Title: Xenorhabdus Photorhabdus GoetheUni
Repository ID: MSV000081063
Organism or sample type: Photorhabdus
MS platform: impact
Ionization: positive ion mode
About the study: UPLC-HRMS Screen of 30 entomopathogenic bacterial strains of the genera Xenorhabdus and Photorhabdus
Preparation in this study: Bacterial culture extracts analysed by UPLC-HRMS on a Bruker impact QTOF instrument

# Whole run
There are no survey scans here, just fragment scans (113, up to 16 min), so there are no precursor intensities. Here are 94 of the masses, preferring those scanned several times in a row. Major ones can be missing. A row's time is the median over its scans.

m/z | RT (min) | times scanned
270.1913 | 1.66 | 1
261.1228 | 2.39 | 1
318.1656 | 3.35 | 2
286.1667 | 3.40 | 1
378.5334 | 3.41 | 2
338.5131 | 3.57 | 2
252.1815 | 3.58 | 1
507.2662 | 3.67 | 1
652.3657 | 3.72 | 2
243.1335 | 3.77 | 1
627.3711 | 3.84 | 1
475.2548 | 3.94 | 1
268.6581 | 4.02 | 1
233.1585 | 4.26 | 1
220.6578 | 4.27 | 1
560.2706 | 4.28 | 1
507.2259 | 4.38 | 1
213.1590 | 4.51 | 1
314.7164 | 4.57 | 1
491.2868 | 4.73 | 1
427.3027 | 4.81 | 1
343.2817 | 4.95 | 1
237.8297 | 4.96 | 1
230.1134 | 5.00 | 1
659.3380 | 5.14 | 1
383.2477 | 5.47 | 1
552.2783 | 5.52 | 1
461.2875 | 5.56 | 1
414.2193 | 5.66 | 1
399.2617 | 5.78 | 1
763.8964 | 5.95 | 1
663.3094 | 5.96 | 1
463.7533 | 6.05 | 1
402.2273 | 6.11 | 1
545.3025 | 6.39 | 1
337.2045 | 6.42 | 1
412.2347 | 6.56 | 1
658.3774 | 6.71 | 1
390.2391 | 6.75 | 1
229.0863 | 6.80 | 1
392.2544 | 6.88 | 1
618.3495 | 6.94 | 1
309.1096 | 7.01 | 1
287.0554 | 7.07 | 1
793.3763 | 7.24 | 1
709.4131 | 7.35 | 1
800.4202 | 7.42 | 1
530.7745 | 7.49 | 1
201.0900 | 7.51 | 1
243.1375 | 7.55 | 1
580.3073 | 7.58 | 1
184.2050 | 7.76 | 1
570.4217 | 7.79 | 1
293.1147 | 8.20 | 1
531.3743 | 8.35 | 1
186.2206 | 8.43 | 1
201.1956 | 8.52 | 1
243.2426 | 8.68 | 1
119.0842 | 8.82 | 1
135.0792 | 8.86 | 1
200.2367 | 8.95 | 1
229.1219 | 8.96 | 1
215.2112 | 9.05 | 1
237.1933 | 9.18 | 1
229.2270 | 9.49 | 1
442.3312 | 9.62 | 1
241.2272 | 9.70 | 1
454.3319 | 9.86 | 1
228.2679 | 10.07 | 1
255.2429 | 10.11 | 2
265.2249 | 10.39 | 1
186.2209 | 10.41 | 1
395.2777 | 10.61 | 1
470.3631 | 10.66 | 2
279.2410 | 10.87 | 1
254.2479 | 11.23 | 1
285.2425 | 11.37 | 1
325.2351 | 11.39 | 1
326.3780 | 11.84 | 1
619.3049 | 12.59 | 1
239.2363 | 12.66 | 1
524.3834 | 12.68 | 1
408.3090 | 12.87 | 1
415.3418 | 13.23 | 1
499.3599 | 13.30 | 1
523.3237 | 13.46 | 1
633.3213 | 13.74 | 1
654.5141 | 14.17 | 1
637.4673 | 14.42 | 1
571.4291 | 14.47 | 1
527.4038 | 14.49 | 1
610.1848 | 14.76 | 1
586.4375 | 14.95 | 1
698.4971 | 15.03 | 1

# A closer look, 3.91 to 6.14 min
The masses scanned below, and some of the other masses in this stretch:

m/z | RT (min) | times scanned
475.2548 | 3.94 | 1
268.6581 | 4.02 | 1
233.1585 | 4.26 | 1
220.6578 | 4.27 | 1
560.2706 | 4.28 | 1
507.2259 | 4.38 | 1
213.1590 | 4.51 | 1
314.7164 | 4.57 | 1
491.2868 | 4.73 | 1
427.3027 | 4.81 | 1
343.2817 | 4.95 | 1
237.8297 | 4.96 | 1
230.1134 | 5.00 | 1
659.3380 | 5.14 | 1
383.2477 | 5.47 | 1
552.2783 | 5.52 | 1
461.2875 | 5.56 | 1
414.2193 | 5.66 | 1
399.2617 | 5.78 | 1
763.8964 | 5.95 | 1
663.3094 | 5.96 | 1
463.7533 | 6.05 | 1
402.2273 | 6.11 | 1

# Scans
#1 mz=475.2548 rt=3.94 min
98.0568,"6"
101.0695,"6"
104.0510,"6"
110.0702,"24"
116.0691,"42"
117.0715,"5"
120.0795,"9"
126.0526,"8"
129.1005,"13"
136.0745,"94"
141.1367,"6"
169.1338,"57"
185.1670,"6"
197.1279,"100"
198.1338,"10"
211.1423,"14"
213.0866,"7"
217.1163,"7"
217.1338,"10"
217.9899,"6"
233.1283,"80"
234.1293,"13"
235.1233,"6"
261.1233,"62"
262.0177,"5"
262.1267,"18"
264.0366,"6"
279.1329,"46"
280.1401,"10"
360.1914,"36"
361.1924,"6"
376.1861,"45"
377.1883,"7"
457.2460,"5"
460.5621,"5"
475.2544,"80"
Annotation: Likely formula C24H34N4O6 ([M+H]+, ion C24H35N4O6+). Confidence 0.96. Class: Polypeptides.
Chance of each structure for C24H34N4O6 [M+H]+: CC(C)C(N)C(=O)N1CCCC1C(=O)NC(Cc1ccc(O)cc1)C(=O)N1CCCC1C(=O)O (in silico) 0.23; none of these 0.77
Fragment ions: m/z 475.2544 C24H35N4O6+ precursor; m/z 280.1401 C17H18N3O+; m/z 235.1233 C16H15N2+; m/z 217.1338 C13H17N2O+; m/z 217.1163 C9H17N2O4+; m/z 211.1423 C11H19N2O2+; m/z 197.1279 C10H17N2O2+; m/z 169.1338 C9H17N2O+; m/z 141.1367 C8H17N2+; m/z 136.0745 C8H10NO+; m/z 129.1005 C6H13N2O+; m/z 120.0795 C8H10N+; m/z 116.0691 C5H10NO2+; m/z 110.0702 C5H8N3+; m/z 101.0695 C4H9N2O+

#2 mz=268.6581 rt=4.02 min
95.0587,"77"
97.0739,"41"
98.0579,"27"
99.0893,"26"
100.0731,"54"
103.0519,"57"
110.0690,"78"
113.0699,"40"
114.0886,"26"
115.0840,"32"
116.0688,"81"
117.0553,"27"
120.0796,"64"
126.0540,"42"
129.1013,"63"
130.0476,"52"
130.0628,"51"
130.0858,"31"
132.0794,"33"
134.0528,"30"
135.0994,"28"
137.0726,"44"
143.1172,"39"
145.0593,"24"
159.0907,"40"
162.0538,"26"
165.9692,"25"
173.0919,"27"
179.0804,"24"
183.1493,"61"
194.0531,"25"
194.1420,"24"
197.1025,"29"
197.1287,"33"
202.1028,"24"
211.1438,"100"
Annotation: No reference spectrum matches. No confident formula.

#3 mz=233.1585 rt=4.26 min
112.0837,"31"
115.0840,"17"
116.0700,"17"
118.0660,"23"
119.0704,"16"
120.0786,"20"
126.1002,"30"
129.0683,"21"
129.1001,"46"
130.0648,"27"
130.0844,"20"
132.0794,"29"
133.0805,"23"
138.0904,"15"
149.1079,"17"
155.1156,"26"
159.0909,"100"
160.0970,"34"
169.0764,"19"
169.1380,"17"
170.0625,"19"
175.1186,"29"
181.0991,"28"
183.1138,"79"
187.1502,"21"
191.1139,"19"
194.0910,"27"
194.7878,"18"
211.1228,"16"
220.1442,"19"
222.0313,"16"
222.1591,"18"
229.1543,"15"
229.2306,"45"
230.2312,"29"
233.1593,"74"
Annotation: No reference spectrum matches. No confident formula. Small ions: 116.0700 C5H10NO2+, 115.0840 C5H11N2O+.

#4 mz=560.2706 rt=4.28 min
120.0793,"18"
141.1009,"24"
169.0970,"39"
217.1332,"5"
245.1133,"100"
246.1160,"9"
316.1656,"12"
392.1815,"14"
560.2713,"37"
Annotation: [M+H]+ of C27H37N5O8; probably CC(N)C(=O)N1CCCC1C(=O)NC(Cc1ccccc1)C(=O)N1CCCC1C(=O)NC(CCC(=O)O)C(=O)O or a near isomer. Confidence 0.78. Class: Polypeptides.
Fragment ions: m/z 560.2713 C27H38N5O8+ precursor; m/z 217.1332 C13H17N2O+; m/z 169.0970 C8H13N2O2+; m/z 141.1009 C7H13N2O+; m/z 120.0793 C8H10N+

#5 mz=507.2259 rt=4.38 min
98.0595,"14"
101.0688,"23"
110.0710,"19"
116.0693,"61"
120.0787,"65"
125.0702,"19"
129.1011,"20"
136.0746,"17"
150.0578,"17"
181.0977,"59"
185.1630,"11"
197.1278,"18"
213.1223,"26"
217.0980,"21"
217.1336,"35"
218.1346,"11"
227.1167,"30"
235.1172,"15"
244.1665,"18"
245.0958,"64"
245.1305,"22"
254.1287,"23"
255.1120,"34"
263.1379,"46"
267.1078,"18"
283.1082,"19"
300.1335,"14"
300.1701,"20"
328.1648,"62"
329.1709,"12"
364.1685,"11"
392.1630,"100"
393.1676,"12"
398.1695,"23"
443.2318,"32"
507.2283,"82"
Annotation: Likely formula C24H34N4O6S ([M+H]+, ion C24H35N4O6S+). Confidence 0.94. Class: Polypeptides.
Chance of each structure for C24H34N4O6S [M+H]+: CS(=O)CCC(N)C(=O)N1CCCC1C(=O)NC(Cc1ccccc1)C(=O)N1CCCC1C(=O)O (in silico) 0.11; none of these 0.89
Fragment ions: m/z 507.2283 C24H35N4O6S+ precursor; m/z 244.1665 C16H22NO+; m/z 213.1223 C10H17N2O3+; m/z 197.1278 C10H17N2O2+; m/z 185.1630 C10H21N2O+; m/z 150.0578 C5H12NO2S+; m/z 136.0746 C8H10NO+; m/z 129.1011 C6H13N2O+; m/z 125.0702 C6H9N2O+; m/z 120.0787 C8H10N+; m/z 116.0693 C5H10NO2+; m/z 110.0710 C5H8N3+; m/z 101.0688 C4H9N2O+; m/z 98.0595 C5H8NO+

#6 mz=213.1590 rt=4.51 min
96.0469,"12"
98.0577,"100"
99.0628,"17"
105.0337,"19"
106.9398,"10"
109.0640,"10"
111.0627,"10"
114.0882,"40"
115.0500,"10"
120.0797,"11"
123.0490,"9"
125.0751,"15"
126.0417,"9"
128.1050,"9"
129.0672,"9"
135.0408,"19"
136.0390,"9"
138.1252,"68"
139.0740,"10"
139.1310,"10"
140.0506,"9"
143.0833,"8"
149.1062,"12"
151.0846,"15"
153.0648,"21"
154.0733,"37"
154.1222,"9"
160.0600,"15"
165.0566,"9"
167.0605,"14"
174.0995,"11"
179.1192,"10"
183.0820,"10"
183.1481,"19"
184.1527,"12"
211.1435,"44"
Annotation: Tentative composition C11H21N2O2+. This scan alone may not settle the call.

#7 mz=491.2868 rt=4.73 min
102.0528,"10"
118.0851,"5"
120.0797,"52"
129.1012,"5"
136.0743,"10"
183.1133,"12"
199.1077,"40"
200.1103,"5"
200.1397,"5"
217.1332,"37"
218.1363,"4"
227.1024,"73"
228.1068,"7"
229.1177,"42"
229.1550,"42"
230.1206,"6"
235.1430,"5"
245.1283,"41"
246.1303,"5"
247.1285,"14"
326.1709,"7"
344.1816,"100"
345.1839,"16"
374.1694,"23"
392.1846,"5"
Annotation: Tentative composition C25H39N4O6+. Confidence 0.57.
Fragment ions: m/z 374.1694 C19H24N3O5+; m/z 235.1430 C13H19N2O2+; m/z 217.1332 C13H17N2O+; m/z 183.1133 C14H15+; m/z 136.0743 C8H10NO+; m/z 129.1012 C6H13N2O+; m/z 120.0797 C8H10N+; m/z 118.0851 C5H12NO2+

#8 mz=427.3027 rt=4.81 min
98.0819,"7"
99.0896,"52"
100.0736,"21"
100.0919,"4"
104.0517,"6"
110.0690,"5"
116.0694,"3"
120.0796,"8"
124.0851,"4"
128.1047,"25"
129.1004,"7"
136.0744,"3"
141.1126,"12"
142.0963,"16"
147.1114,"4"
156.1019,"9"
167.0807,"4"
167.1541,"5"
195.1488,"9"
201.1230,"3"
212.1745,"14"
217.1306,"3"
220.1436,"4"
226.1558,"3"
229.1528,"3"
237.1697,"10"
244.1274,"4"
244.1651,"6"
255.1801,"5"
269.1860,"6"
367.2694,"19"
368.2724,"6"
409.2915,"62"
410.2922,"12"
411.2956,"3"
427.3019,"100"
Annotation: [M+H]+ of C20H38N6O4; probably leupeptin, CC(=O)NC(CC(C)C)C(=O)NC(CC(C)C)C(=O)NC(C=O)CCCNC(=N)N or a near isomer. Confidence 0.78. Class: Carboxylic acids and derivatives.
Chance of each structure for C20H38N6O4 [M+H]+: leupeptin, CC(=O)NC(CC(C)C)C(=O)NC(CC(C)C)C(=O)NC(C=O)CCCNC(=N)N 0.24; Acetyl-leucyl-isoleucyl-argininal, CCC(C)C(NC(=O)C(CC(C)C)NC(C)=O)C(=O)NC(C=O)CCCNC(=N)N 0.03; none of these 0.73
Fragment ions: m/z 427.3019 C20H39N6O4+ precursor; m/z 409.2915 C20H37N6O3+ loss of H2O; m/z 367.2694 C19H35N4O3+ loss of CH4N2O; m/z 255.1801 C12H23N4O2+; m/z 244.1651 C11H22N3O3+; m/z 244.1274 C10H18N3O4+; m/z 237.1697 C12H21N4O+; m/z 229.1528 C11H21N2O3+; m/z 226.1558 C16H20N+; m/z 220.1436 C12H18N3O+; m/z 217.1306 C13H17N2O+; m/z 212.1745 C11H22N3O+; m/z 201.1230 C9H17N2O3+; m/z 195.1488 C11H19N2O+; m/z 167.1541 C10H19N2+; m/z 167.0807 C8H11N2O2+; m/z 156.1019 C8H14NO2+; m/z 147.1114 C6H15N2O2+; m/z 142.0963 C6H12N3O+; m/z 141.1126 C6H13N4+; m/z 136.0744 C8H10NO+; m/z 129.1004 C6H13N2O+; m/z 128.1047 C7H14NO+; m/z 124.0851 C6H10N3+; m/z 120.0796 C8H10N+; m/z 116.0694 C5H10NO2+; m/z 110.0690 C5H8N3+; m/z 100.0736 C5H10NO+; m/z 99.0896 C5H11N2+

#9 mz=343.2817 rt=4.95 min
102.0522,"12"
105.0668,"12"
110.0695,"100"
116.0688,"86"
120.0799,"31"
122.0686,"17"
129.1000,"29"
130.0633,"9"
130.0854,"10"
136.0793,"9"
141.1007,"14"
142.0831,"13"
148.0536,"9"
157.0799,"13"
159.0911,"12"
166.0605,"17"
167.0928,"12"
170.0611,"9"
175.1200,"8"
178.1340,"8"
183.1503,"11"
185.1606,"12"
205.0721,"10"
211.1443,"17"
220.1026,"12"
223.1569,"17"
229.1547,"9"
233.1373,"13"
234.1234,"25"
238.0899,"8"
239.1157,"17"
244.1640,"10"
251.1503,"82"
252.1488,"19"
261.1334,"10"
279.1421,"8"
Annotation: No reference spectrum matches. No confident formula. Small ions: 116.0688 C5H10NO2+, 102.0522 C4H8NO2+.

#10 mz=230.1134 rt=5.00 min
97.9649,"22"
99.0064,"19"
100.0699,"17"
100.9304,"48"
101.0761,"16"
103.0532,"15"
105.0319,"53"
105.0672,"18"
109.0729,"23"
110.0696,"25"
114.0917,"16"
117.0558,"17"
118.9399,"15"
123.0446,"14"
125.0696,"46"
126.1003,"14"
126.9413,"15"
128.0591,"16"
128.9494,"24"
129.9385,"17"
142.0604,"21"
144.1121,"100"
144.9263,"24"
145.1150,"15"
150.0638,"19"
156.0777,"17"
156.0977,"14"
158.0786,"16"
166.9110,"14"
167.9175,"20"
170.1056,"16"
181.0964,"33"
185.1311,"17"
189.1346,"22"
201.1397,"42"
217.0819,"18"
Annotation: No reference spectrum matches. No confident formula. Neutral losses: C3H2O3 to 144.1121.

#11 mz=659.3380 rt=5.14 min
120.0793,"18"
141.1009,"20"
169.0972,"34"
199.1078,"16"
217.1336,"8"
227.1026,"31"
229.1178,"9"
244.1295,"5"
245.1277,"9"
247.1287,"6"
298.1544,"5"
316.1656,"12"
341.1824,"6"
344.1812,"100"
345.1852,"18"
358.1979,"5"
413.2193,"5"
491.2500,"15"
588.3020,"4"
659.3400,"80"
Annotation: Likely formula C32H46N6O9 ([M+H]+, ion C32H47N6O9+). Confidence 0.99. Class: Carboxylic acids and derivatives.
Chance of each structure for C32H46N6O9 [M+H]+: CC(N)C(=O)N1CCCC1C(=O)NC(Cc1ccccc1)C(=O)N1CCCC1C(=O)NC(CCC(=O)O)C(=O)NC(C(=O)O)C(C)C (in silico) 0.23; none of these 0.77
Fragment ions: m/z 659.3400 C32H47N6O9+ precursor; m/z 588.3020 C29H42N5O8+ loss of C3H5NO; m/z 413.2193 C15H33N4O9+; m/z 217.1336 C13H17N2O+; m/z 169.0972 C8H13N2O2+; m/z 141.1009 C7H13N2O+; m/z 120.0793 C8H10N+

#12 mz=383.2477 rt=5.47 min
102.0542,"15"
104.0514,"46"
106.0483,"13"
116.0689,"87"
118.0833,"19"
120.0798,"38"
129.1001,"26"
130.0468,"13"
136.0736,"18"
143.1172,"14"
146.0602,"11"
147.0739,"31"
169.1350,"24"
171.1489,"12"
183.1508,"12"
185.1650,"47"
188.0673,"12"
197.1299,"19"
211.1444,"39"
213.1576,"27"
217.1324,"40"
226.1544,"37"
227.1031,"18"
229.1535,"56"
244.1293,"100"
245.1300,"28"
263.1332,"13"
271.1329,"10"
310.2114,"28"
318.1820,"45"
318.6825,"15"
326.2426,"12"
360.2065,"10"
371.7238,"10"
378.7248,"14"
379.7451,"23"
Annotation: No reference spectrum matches. No confident formula. Small ions: 116.0689 C5H10NO2+, 106.0483 C3H8NO3+, 102.0542 C4H8NO2+.

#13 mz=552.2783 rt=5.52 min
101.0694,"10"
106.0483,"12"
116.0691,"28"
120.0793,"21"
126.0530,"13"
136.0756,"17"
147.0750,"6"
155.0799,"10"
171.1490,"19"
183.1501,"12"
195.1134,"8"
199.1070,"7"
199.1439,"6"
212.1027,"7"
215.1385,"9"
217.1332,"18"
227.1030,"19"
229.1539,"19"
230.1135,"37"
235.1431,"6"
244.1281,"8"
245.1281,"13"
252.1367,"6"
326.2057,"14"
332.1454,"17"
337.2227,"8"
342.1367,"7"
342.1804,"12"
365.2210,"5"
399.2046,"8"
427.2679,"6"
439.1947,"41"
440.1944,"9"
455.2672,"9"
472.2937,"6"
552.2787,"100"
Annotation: Likely formula C27H39N5O6 ([M+Na]+, ion C27H39N5NaO6+). This scan alone may not settle the call. Confidence 0.80.
Chance of each structure for C27H39N5O6 [M+Na]+: CCC(C)C(NC(=O)C1CCCN1C(=O)C(Cc1ccccc1)NC(=O)C1CCCN1C(=O)CN)C(=O)O 0.08; CC(C)CC(NC(=O)C1CCCN1C(=O)C(Cc1ccccc1)NC(=O)C1CCCN1C(=O)CN)C(=O)O 0.04; none of these 0.88
Fragment ions: m/z 552.2787 C27H39N5NaO6+ precursor; m/z 252.1367 C17H18NO+; m/z 217.1332 C13H17N2O+; m/z 171.1490 C9H19N2O+; m/z 136.0756 C8H10NO+; m/z 120.0793 C8H10N+; m/z 116.0691 C5H10NO2+; m/z 106.0483 C3H8NO3+; m/z 101.0694 C4H9N2O+

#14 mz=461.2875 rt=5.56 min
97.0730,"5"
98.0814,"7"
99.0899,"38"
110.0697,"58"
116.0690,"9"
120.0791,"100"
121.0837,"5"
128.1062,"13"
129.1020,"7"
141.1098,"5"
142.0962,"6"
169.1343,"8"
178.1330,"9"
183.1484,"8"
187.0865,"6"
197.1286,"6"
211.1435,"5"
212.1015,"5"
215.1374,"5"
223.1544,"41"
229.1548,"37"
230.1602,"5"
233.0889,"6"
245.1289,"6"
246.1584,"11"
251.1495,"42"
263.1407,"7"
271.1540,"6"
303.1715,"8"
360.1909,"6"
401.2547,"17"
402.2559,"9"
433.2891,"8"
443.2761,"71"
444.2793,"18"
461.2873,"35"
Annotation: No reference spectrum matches. Ranked ion formulas (unconfirmed): C28H37N4O2+, score 0.47. Neutral losses: H2O to 443.2761. Small ions: 116.0690 C5H10NO2+, 99.0899 C5H11N2+.

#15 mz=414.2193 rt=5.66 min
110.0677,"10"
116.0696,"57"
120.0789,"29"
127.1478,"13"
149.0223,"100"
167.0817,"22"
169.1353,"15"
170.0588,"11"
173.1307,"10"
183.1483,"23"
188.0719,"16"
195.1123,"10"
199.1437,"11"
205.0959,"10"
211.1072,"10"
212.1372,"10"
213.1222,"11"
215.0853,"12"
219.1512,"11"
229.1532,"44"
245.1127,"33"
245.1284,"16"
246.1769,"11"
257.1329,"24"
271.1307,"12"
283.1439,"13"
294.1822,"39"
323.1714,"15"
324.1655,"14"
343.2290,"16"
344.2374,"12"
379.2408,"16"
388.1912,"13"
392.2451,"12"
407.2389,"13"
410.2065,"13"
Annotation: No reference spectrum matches. Ranked ion formulas (unconfirmed): C23H32N3O2S+, score 0.22. Small ions: 127.1478 C9H19+, 116.0696 C5H10NO2+.

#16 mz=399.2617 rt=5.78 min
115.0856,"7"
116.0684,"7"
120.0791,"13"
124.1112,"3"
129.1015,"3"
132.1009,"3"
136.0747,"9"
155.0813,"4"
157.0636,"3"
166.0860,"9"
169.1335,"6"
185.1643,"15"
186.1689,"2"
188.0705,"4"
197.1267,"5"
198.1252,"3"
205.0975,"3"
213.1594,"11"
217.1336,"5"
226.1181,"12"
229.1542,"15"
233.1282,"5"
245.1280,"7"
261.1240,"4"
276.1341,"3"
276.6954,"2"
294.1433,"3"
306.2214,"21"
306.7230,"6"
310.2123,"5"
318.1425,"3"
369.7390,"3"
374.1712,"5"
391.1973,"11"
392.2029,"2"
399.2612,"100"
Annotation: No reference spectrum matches. Ranked ion formulas (unconfirmed): C24H35N2O3+, score 0.15. Small ions: 169.1335 C9H17N2O+, 116.0684 C5H10NO2+, 115.0856 C5H11N2O+.

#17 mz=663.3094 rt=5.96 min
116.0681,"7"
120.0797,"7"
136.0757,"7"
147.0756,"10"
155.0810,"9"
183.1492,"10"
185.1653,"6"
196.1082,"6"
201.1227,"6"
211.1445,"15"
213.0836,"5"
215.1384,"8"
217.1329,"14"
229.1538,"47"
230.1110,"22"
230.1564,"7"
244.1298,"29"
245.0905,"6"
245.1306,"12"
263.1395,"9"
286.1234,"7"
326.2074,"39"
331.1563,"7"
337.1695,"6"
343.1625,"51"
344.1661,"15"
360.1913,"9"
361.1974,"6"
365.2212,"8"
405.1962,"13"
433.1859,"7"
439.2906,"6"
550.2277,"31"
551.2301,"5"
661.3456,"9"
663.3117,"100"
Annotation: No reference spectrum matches. No confident formula. Small ions: 116.0681 C5H10NO2+.

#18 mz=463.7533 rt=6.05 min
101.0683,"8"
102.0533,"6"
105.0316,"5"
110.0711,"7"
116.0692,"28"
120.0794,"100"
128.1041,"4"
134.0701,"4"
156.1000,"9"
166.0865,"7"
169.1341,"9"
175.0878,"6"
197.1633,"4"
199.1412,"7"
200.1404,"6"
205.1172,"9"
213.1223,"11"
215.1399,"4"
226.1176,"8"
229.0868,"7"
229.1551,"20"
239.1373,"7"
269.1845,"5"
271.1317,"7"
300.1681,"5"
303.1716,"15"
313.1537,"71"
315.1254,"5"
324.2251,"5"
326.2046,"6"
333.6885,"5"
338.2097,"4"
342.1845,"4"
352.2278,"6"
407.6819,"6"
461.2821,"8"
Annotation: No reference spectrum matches. No confident formula. Small ions: 116.0692 C5H10NO2+, 102.0533 C4H8NO2+, 101.0683 C4H9N2O+.

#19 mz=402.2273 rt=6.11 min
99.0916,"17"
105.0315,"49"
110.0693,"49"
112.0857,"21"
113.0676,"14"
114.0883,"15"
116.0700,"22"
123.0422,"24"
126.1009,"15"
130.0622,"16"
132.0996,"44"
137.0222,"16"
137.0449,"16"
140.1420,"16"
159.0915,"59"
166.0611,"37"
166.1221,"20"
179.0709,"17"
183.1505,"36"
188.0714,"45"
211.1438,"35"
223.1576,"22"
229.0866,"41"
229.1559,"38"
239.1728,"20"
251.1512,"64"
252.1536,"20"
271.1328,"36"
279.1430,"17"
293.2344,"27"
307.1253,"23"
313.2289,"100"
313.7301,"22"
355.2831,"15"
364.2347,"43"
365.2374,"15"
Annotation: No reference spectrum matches. No confident formula. Small ions: 140.1420 C9H18N+, 116.0700 C5H10NO2+, 99.0916 C5H11N2+.

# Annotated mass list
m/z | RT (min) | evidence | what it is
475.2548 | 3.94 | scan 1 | probably C24H34N4O6 [M+H]+
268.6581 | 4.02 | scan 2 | unlabelled
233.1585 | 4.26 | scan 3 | unlabelled
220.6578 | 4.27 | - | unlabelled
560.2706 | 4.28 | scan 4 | likely CC(N)C(=O)N1CCCC1C(=O)NC(Cc1ccccc1)C(=O)N1CCCC1C(=O)NC(CCC(=O)O)C(=O)O or an isomer, C27H37N5O8 [M+H]+
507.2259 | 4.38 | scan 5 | probably C24H34N4O6S [M+H]+
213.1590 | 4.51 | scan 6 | tentatively C11H21N2O2+
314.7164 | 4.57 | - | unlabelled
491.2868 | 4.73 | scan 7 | tentatively C25H39N4O6+
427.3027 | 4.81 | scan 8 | likely leupeptin or an isomer, C20H38N6O4 [M+H]+
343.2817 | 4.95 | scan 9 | unlabelled
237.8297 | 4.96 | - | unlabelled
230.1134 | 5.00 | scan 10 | unlabelled
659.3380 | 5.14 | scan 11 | probably C32H46N6O9 [M+H]+
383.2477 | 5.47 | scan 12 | unlabelled
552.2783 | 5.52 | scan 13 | probably C27H39N5O6 [M+Na]+
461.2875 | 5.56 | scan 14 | unlabelled
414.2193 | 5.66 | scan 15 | unlabelled
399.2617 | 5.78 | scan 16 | unlabelled
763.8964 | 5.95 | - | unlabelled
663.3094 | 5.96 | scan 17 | unlabelled
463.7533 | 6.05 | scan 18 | unlabelled
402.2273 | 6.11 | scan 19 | unlabelled